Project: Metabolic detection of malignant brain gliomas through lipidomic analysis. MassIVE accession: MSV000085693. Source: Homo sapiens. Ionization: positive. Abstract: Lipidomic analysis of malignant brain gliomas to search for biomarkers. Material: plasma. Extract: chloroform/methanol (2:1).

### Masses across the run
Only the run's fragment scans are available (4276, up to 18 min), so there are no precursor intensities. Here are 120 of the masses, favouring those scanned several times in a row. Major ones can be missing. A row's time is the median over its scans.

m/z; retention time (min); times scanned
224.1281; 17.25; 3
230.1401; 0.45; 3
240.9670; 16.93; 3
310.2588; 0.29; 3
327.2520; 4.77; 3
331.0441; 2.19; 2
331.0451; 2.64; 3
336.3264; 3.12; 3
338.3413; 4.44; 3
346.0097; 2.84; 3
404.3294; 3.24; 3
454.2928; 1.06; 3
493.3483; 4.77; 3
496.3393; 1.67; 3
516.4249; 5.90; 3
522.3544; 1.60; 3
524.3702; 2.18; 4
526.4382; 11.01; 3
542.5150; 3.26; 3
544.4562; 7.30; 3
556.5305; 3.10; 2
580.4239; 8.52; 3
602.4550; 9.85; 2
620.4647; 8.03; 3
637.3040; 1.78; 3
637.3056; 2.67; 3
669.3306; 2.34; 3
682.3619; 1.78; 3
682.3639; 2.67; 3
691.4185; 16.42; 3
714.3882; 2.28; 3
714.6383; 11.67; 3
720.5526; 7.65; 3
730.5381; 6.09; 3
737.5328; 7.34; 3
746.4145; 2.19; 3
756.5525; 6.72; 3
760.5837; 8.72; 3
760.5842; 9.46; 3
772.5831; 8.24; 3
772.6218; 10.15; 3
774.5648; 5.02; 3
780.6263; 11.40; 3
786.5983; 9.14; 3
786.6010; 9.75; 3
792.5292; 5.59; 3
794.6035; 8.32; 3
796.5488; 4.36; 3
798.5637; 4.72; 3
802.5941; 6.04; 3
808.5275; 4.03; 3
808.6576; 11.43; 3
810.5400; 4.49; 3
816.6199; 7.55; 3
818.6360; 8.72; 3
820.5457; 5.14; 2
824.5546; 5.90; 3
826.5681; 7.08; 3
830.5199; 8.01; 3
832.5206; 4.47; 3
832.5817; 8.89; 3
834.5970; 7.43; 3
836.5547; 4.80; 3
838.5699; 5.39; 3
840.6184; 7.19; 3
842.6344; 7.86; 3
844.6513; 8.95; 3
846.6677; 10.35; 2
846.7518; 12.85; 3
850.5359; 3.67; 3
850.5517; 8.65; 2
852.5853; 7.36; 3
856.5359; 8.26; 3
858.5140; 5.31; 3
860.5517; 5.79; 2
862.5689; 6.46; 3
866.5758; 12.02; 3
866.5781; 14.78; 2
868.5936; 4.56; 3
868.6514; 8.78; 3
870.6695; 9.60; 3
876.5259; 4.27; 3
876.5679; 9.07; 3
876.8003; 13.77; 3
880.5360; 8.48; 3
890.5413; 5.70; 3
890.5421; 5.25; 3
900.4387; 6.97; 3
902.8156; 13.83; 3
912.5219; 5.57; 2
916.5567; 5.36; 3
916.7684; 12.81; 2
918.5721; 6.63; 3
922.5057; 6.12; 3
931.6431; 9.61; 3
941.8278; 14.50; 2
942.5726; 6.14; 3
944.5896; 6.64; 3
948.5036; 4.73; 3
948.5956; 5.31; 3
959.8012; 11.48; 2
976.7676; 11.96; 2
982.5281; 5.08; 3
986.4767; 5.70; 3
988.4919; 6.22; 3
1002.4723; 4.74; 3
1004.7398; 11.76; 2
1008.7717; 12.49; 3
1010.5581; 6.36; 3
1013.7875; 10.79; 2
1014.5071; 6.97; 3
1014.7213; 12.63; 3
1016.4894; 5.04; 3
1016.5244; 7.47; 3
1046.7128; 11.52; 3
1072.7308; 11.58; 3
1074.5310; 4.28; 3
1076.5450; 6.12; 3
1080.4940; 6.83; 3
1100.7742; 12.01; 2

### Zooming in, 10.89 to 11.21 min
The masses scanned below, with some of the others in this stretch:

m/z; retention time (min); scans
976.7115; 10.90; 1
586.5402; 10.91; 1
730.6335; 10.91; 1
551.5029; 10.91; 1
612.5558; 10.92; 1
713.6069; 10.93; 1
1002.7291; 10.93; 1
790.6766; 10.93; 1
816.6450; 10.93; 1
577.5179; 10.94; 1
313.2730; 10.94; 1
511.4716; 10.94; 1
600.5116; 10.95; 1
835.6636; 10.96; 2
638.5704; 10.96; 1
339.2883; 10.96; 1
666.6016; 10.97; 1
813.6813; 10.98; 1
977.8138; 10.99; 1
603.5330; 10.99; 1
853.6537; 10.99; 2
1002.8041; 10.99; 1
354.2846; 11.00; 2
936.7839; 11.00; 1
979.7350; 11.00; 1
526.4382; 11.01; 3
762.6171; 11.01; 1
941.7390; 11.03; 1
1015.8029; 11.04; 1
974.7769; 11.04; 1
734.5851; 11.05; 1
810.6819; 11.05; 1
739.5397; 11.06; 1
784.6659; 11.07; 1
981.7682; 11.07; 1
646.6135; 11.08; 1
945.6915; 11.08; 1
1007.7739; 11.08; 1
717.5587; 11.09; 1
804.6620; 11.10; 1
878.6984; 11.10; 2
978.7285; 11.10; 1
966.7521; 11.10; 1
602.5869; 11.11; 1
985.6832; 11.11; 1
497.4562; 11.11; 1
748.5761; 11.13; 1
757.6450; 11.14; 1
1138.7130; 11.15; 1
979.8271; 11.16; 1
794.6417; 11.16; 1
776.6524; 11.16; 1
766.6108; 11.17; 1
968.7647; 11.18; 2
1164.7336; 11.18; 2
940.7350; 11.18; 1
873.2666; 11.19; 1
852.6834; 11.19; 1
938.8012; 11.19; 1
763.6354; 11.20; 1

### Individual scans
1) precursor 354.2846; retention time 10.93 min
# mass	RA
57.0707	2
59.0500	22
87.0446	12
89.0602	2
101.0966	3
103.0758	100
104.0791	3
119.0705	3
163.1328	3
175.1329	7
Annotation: Likely formula C17H36O6 ([M+NH4]+, ion C17H40NO6+).
Structure candidates for C17H36O6 [M+NH4]+, most likely first: CCCCOCCOCCOCOCCOCCOCCCC: 0.42; not listed: 0.58
Peak assignments: m/z 59.0500 C3H7O+; m/z 87.0446 C4H7O2+; m/z 103.0758 C5H11O2+; m/z 175.1329 C9H19O3+

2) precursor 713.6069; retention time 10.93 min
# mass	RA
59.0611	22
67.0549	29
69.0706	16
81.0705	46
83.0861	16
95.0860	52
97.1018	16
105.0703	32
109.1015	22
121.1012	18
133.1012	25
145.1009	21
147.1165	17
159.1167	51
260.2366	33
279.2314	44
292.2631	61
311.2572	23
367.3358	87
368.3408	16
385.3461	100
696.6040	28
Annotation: Tentative composition C46H81O5+.
Peak assignments: m/z 67.0549 C5H7+; m/z 69.0706 C5H9+; m/z 81.0705 C6H9+; m/z 83.0861 C6H11+; m/z 95.0860 C7H11+; m/z 97.1018 C7H13+; m/z 105.0703 C8H9+; m/z 109.1015 C8H13+; m/z 121.1012 C9H13+; m/z 133.1012 C10H13+; m/z 145.1009 C11H13+; m/z 147.1165 C11H15+; m/z 159.1167 C12H15+; m/z 279.2314 C18H31O2+; m/z 311.2572 C19H35O3+; m/z 367.3358 C27H43+; m/z 385.3461 C27H45O+; m/z 696.6040 C46H80O4+•

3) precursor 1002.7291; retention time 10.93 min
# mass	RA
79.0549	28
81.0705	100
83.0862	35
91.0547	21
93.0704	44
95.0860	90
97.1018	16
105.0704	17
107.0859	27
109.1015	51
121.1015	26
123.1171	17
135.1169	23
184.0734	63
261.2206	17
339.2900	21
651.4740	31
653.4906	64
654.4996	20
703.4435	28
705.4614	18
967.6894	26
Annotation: Fragments with one fitting formula: 135.1169 C10H15+, 123.1171 C9H15+, 121.1015 C9H13+, 109.1015 C8H13+, 107.0859 C8H11+, 105.0704 C8H9+, 97.1018 C7H13+, 95.0860 C7H11+, 93.0704 C7H9+, 91.0547 C7H7+, 83.0862 C6H11+, 81.0705 C6H9+, 79.0549 C6H7+.

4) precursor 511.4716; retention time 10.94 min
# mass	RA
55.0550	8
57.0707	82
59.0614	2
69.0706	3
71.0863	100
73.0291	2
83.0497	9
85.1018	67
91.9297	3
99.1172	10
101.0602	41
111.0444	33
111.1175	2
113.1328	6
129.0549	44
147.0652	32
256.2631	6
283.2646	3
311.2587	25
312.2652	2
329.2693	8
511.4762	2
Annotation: Ion formula C32H63O4+; adduct and structure open. Likely class: Fatty Acyls.
Peak assignments: m/z 55.0550 C4H7+; m/z 57.0707 C4H9+; m/z 71.0863 C5H11+; m/z 83.0497 C5H7O+; m/z 85.1018 C6H13+; m/z 99.1172 C7H15+; m/z 101.0602 C5H9O2+; m/z 111.0444 C6H7O2+; m/z 113.1328 C8H17+; m/z 129.0549 C6H9O3+; m/z 147.0652 C6H11O4+; m/z 311.2587 C19H35O3+; m/z 329.2693 C19H37O4+; m/z 511.4762 C32H63O4+ (precursor)

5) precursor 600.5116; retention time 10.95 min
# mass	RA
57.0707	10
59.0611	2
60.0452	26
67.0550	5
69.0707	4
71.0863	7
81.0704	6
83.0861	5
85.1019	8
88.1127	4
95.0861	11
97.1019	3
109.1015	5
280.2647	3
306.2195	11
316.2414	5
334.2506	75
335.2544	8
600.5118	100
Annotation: Fragments with one fitting formula: 109.1015 C8H13+, 95.0861 C7H11+, 88.1127 C5H14N+, 85.1019 C6H13+, 83.0861 C6H11+, 81.0704 C6H9+, 71.0863 C5H11+, 69.0707 C5H9+, 67.0550 C5H7+, 60.0452 C2H6NO+, 57.0707 C4H9+. Candidate ion formulas, none certain: C35H71NO4P+ 0.15.

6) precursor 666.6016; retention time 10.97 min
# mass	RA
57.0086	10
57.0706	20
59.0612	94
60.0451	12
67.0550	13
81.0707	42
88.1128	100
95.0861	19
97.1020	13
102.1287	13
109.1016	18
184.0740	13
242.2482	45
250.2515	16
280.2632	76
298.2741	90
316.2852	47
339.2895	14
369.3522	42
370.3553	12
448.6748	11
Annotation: Tentative composition C41H80NO5+. This scan alone may not settle the call.
Peak assignments: m/z 57.0706 C4H9+; m/z 67.0550 C5H7+; m/z 81.0707 C6H9+; m/z 95.0861 C7H11+; m/z 97.1020 C7H13+; m/z 109.1016 C8H13+; m/z 242.2482 C15H32NO+; m/z 280.2632 C18H34NO+; m/z 298.2741 C18H36NO2+; m/z 316.2852 C18H38NO3+; m/z 339.2895 C21H39O3+

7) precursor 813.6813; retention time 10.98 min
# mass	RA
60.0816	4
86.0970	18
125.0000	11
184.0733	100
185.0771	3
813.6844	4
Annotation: Fragments are those of a sphingomyelin. Mass fits SM 42:2;O2, C47H93N2O6P, as [M+H]+. Only the total of carbons and double bonds is known.
Peak assignments: m/z 86.0970 C5H12N+; m/z 125.0000 C2H6O4P+; m/z 813.6844 C47H94N2O6P+ (precursor)

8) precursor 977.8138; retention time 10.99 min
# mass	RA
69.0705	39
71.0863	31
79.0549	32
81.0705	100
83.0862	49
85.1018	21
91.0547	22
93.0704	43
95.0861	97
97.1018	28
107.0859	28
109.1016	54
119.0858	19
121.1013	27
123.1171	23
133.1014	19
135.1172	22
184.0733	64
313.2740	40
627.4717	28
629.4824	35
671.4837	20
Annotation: Fragments with one fitting formula: 135.1172 C10H15+, 133.1014 C10H13+, 123.1171 C9H15+, 121.1013 C9H13+, 119.0858 C9H11+, 109.1016 C8H13+, 107.0859 C8H11+, 97.1018 C7H13+, 95.0861 C7H11+, 93.0704 C7H9+, 91.0547 C7H7+, 85.1018 C6H13+, 83.0862 C6H11+, 81.0705 C6H9+, 79.0549 C6H7+, 71.0863 C5H11+, 69.0705 C5H9+.

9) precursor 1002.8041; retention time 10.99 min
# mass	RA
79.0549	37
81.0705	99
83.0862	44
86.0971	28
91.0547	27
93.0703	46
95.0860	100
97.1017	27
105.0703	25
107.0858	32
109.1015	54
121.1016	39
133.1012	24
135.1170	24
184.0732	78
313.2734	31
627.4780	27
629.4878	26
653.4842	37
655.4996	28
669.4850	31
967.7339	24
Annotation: Fragments with one fitting formula: 135.1170 C10H15+, 133.1012 C10H13+, 121.1016 C9H13+, 109.1015 C8H13+, 107.0858 C8H11+, 105.0703 C8H9+, 97.1017 C7H13+, 95.0860 C7H11+, 93.0703 C7H9+, 91.0547 C7H7+, 86.0971 C5H12N+, 83.0862 C6H11+, 81.0705 C6H9+, 79.0549 C6H7+.

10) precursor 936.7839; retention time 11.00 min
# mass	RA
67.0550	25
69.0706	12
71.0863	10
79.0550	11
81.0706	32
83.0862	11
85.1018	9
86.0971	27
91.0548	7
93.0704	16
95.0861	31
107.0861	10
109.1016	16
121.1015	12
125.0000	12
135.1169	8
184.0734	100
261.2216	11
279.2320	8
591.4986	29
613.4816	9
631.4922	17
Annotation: Fragments with one fitting formula: 135.1169 C10H15+, 121.1015 C9H13+, 109.1016 C8H13+, 107.0861 C8H11+, 95.0861 C7H11+, 93.0704 C7H9+, 91.0548 C7H7+, 86.0971 C5H12N+, 85.1018 C6H13+, 83.0862 C6H11+, 81.0706 C6H9+, 79.0550 C6H7+, 71.0863 C5H11+, 69.0706 C5H9+, 67.0550 C5H7+.

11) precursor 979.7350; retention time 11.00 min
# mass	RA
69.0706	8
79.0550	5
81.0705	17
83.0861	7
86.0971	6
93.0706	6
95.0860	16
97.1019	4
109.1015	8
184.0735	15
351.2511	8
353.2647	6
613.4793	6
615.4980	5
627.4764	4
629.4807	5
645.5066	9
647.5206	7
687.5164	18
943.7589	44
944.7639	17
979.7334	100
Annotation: Mass differences fit HCl to 943.7589. Fragments with one fitting formula: 109.1015 C8H13+, 97.1019 C7H13+, 95.0860 C7H11+, 93.0706 C7H9+, 86.0971 C5H12N+, 83.0861 C6H11+, 81.0705 C6H9+, 79.0550 C6H7+, 69.0706 C5H9+.

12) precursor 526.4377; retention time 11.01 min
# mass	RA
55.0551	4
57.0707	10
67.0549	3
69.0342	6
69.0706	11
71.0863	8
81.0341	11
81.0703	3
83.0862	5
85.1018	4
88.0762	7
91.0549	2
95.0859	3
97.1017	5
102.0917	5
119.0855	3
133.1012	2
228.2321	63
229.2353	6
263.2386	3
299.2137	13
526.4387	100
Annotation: Fragments with one fitting formula: 97.1017 C7H13+, 88.0762 C4H10NO+, 85.1018 C6H13+, 83.0862 C6H11+, 81.0341 C5H5O+, 71.0863 C5H11+, 69.0706 C5H9+, 69.0342 C4H5O+, 67.0549 C5H7+, 57.0707 C4H9+, 55.0551 C4H7+. Candidate ion formulas, none certain: C31H61NO3P+ 0.12.

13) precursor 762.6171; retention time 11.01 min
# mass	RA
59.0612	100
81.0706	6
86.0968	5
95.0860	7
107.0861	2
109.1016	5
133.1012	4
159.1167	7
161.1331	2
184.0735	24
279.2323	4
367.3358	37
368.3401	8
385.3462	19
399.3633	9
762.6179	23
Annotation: Fragments with one fitting formula: 159.1167 C12H15+, 95.0860 C7H11+, 81.0706 C6H9+, 59.0612 C2H7N2+.

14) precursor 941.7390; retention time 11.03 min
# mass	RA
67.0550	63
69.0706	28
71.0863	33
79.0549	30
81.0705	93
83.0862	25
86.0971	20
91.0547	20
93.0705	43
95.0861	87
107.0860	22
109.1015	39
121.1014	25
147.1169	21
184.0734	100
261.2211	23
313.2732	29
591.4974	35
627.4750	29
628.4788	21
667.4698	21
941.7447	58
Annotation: Fragments with one fitting formula: 147.1169 C11H15+, 121.1014 C9H13+, 109.1015 C8H13+, 107.0860 C8H11+, 95.0861 C7H11+, 93.0705 C7H9+, 91.0547 C7H7+, 86.0971 C5H12N+, 83.0862 C6H11+, 81.0705 C6H9+, 79.0549 C6H7+, 71.0863 C5H11+, 69.0706 C5H9+, 67.0550 C5H7+.

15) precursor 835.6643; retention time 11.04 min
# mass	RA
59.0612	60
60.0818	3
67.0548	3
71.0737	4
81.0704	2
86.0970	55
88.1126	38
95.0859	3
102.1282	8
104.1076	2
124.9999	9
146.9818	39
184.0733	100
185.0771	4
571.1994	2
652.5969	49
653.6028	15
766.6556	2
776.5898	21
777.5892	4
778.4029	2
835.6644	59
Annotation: Appears at about the same time as scan 7, and the two masses fit one molecule, C47H93N2O6P, as [M+H]+ there and [M+Na]+ here. The ion is then C47H93N2NaO6P+.
Peak assignments: m/z 59.0612 C2H7N2+; m/z 86.0970 C5H12N+; m/z 88.1126 C5H14N+; m/z 102.1282 C6H16N+; m/z 146.9818 C2H5NaO4P+; m/z 777.5892 C43H83N2NaO6P+; m/z 835.6644 C47H93N2NaO6P+ (precursor)

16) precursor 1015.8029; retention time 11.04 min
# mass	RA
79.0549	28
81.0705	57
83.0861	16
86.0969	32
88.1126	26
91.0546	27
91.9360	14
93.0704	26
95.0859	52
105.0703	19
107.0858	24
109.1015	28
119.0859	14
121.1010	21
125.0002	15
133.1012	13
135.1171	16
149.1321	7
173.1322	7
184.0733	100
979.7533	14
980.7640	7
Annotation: Fragments with one fitting formula: 135.1171 C10H15+, 133.1012 C10H13+, 121.1010 C9H13+, 119.0859 C9H11+, 109.1015 C8H13+, 107.0858 C8H11+, 105.0703 C8H9+, 95.0859 C7H11+, 93.0704 C7H9+, 91.0546 C7H7+, 88.1126 C5H14N+, 86.0969 C5H12N+, 83.0861 C6H11+, 81.0705 C6H9+, 79.0549 C6H7+.

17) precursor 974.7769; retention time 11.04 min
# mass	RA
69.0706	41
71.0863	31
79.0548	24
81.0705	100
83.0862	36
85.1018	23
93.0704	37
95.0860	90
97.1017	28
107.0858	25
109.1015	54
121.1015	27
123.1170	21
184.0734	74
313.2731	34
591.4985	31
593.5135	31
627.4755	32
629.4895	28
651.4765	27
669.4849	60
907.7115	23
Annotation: Fragments with one fitting formula: 123.1170 C9H15+, 121.1015 C9H13+, 109.1015 C8H13+, 107.0858 C8H11+, 97.1017 C7H13+, 95.0860 C7H11+, 93.0704 C7H9+, 85.1018 C6H13+, 83.0862 C6H11+, 81.0705 C6H9+, 79.0548 C6H7+, 71.0863 C5H11+, 69.0706 C5H9+.

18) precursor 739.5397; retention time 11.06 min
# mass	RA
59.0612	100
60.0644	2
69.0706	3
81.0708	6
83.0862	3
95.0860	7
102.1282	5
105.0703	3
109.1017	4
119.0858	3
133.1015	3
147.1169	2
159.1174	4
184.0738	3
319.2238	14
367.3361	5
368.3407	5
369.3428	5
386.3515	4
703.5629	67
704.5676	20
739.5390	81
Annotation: Fragments with one fitting formula: 95.0860 C7H11+, 81.0708 C6H9+, 59.0612 C2H7N2+.

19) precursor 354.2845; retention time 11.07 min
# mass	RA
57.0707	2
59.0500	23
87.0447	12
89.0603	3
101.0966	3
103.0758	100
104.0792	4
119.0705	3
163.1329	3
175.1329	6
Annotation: Likely formula C17H36O6 ([M+NH4]+, ion C17H40NO6+).
Structure candidates for C17H36O6 [M+NH4]+, most likely first: CCCCOCCOCCOCOCCOCCOCCCC: 0.42; not listed: 0.58
Peak assignments: m/z 59.0500 C3H7O+; m/z 87.0447 C4H7O2+; m/z 103.0758 C5H11O2+; m/z 175.1329 C9H19O3+

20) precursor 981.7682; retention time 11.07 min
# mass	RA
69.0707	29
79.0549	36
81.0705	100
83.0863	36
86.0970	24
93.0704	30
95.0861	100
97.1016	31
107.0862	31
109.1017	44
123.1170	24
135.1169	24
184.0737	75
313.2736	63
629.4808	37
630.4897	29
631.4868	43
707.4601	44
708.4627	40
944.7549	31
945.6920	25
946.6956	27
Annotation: Fragments with one fitting formula: 135.1169 C10H15+, 123.1170 C9H15+, 109.1017 C8H13+, 107.0862 C8H11+, 97.1016 C7H13+, 95.0861 C7H11+, 93.0704 C7H9+, 86.0970 C5H12N+, 83.0863 C6H11+, 81.0705 C6H9+, 79.0549 C6H7+, 69.0707 C5H9+.

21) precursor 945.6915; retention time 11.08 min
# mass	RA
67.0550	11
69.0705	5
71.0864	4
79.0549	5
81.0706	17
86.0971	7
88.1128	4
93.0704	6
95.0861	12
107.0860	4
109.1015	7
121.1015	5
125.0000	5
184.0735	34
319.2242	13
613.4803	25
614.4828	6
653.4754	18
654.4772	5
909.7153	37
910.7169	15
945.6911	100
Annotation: Mass differences fit HCl to 909.7153. Fragments with one fitting formula: 121.1015 C9H13+, 109.1015 C8H13+, 107.0860 C8H11+, 95.0861 C7H11+, 93.0704 C7H9+, 88.1128 C5H14N+, 86.0971 C5H12N+, 81.0706 C6H9+, 79.0549 C6H7+, 71.0864 C5H11+, 69.0705 C5H9+, 67.0550 C5H7+.

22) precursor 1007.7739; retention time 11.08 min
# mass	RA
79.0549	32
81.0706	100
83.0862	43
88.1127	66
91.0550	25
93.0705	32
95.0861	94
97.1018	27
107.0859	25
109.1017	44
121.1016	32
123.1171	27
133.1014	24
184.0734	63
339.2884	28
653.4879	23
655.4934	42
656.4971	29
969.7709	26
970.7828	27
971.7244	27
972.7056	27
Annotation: Fragments with one fitting formula: 133.1014 C10H13+, 123.1171 C9H15+, 121.1016 C9H13+, 109.1017 C8H13+, 107.0859 C8H11+, 97.1018 C7H13+, 95.0861 C7H11+, 93.0705 C7H9+, 91.0550 C7H7+, 88.1127 C5H14N+, 83.0862 C6H11+, 81.0706 C6H9+, 79.0549 C6H7+.

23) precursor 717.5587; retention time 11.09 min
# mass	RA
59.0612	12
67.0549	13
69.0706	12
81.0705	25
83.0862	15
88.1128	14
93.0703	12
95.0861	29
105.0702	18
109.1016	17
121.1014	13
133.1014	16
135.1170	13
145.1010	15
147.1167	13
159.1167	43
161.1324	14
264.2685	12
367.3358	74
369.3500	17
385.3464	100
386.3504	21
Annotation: Fragments with one fitting formula: 161.1324 C12H17+, 159.1167 C12H15+, 147.1167 C11H15+, 145.1010 C11H13+, 135.1170 C10H15+, 133.1014 C10H13+, 121.1014 C9H13+, 109.1016 C8H13+, 105.0702 C8H9+, 95.0861 C7H11+, 93.0703 C7H9+, 88.1128 C5H14N+, 83.0862 C6H11+, 81.0705 C6H9+, 69.0706 C5H9+, 67.0549 C5H7+, 59.0612 C2H7N2+. Candidate ion formulas, none certain: C39H77N2O9+ 0.11.

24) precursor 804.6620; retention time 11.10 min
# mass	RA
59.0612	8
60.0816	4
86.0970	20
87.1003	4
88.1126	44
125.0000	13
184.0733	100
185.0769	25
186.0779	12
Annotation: Fragments with one fitting formula: 88.1126 C5H14N+, 86.0970 C5H12N+, 59.0612 C2H7N2+.

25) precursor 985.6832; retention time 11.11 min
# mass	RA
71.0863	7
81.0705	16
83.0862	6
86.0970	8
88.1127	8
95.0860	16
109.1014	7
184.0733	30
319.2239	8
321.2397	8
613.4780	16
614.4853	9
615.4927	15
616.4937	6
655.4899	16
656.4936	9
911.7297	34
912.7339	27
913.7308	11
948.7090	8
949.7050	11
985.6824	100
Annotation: Fragments with one fitting formula: 109.1014 C8H13+, 95.0860 C7H11+, 88.1127 C5H14N+, 86.0970 C5H12N+, 83.0862 C6H11+, 81.0705 C6H9+, 71.0863 C5H11+.

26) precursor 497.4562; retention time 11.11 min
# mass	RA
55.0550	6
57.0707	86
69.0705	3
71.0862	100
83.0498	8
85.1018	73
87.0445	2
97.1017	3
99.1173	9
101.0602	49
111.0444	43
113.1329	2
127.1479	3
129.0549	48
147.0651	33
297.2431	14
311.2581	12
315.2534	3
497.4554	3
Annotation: Ion formula C31H61O4+; adduct and structure open.
Peak assignments: m/z 55.0550 C4H7+; m/z 57.0707 C4H9+; m/z 71.0862 C5H11+; m/z 83.0498 C5H7O+; m/z 85.1018 C6H13+; m/z 99.1173 C7H15+; m/z 101.0602 C5H9O2+; m/z 111.0444 C6H7O2+; m/z 129.0549 C6H9O3+; m/z 147.0651 C6H11O4+; m/z 297.2431 C18H33O3+; m/z 311.2581 C19H35O3+; m/z 497.4554 C31H61O4+ (precursor)

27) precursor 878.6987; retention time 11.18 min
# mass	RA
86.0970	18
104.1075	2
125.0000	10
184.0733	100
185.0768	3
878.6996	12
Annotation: [M+H]+ of PC O-44:5, C52H96NO7P (rule-based lipid annotation). Sum composition; the individual chains are not resolved.
Peak assignments: m/z 86.0970 C5H12N+; m/z 125.0000 C2H6O4P+; m/z 878.6996 C52H97NO7P+ (precursor)

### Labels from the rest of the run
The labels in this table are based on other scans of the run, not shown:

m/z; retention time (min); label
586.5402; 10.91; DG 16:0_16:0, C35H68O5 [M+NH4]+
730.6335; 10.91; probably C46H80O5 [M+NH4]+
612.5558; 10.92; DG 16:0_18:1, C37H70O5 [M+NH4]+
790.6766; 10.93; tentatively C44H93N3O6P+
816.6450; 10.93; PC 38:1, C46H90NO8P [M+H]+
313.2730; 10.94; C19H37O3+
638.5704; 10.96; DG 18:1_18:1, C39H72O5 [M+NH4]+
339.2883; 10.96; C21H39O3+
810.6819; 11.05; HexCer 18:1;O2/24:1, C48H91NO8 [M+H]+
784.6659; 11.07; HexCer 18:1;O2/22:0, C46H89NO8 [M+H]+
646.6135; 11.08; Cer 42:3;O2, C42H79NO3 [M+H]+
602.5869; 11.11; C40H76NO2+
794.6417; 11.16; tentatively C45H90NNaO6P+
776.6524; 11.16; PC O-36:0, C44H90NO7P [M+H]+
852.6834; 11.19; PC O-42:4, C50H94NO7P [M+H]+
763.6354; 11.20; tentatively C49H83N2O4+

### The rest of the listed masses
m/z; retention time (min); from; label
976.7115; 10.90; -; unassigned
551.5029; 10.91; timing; probably [M+H-H2O]+ of the molecule that gives 586.5402 (DG 16:0_16:0)
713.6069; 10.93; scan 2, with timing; probably [M+H]+ of the molecule that gives 730.6335 (C46H80O5)
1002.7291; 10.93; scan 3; unassigned
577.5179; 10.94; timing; probably [M+H-H2O]+ of the molecule that gives 612.5558 (DG 16:0_18:1)
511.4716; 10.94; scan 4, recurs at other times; C32H63O4+ (perhaps background, or a peak's tail)
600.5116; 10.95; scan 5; unassigned
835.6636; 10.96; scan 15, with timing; probably [M+Na]+ of the molecule that gives 813.6813 (SM 42:2;O2)
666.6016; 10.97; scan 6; tentatively C41H80NO5+
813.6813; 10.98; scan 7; SM 42:2;O2, C47H93N2O6P [M+H]+
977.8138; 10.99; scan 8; unassigned
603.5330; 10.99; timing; probably [M+H-H2O]+ of the molecule that gives 638.5704 (DG 18:1_18:1)
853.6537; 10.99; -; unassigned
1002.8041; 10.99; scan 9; unassigned
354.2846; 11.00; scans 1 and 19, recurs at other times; probably C17H36O6 [M+NH4]+ (perhaps background, or a peak's tail)
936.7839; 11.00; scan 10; unassigned
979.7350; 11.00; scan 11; unassigned
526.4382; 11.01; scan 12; unassigned
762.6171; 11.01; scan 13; unassigned
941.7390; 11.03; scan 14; unassigned
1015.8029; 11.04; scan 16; unassigned
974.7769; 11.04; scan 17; unassigned
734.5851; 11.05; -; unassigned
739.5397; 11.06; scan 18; unassigned
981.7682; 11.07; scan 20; unassigned
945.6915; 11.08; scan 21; unassigned
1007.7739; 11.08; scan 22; unassigned
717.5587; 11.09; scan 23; unassigned
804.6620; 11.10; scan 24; unassigned
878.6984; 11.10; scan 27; PC O-44:5, C52H96NO7P [M+H]+
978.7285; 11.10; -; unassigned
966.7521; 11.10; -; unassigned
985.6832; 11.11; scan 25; unassigned
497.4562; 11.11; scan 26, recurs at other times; C31H61O4+ (perhaps background, or a peak's tail)
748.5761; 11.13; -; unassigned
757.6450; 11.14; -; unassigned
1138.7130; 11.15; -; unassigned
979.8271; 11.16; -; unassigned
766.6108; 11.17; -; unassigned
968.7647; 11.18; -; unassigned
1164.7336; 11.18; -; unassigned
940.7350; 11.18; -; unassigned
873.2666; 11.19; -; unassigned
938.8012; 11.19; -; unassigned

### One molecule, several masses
- At 10.91 min, 2 masses probably come from one molecule, DG 16:0_16:0 (C35H68O5): 586.5402 [M+NH4]+ and 551.5029 [M+H-H2O]+.
- At 10.91 min, 2 masses probably come from one molecule, C46H80O5: 730.6335 [M+NH4]+ and 713.6069 [M+H]+.
- At 10.92 min, 2 masses probably come from one molecule, DG 16:0_18:1 (C37H70O5): 612.5558 [M+NH4]+ and 577.5179 [M+H-H2O]+.
- At 10.96 min, 2 masses probably come from one molecule, DG 18:1_18:1 (C39H72O5): 638.5704 [M+NH4]+ and 603.5330 [M+H-H2O]+.
- At 10.98 min, 2 masses probably come from one molecule, SM 42:2;O2 (C47H93N2O6P): 813.6813 [M+H]+ and 835.6636 [M+Na]+.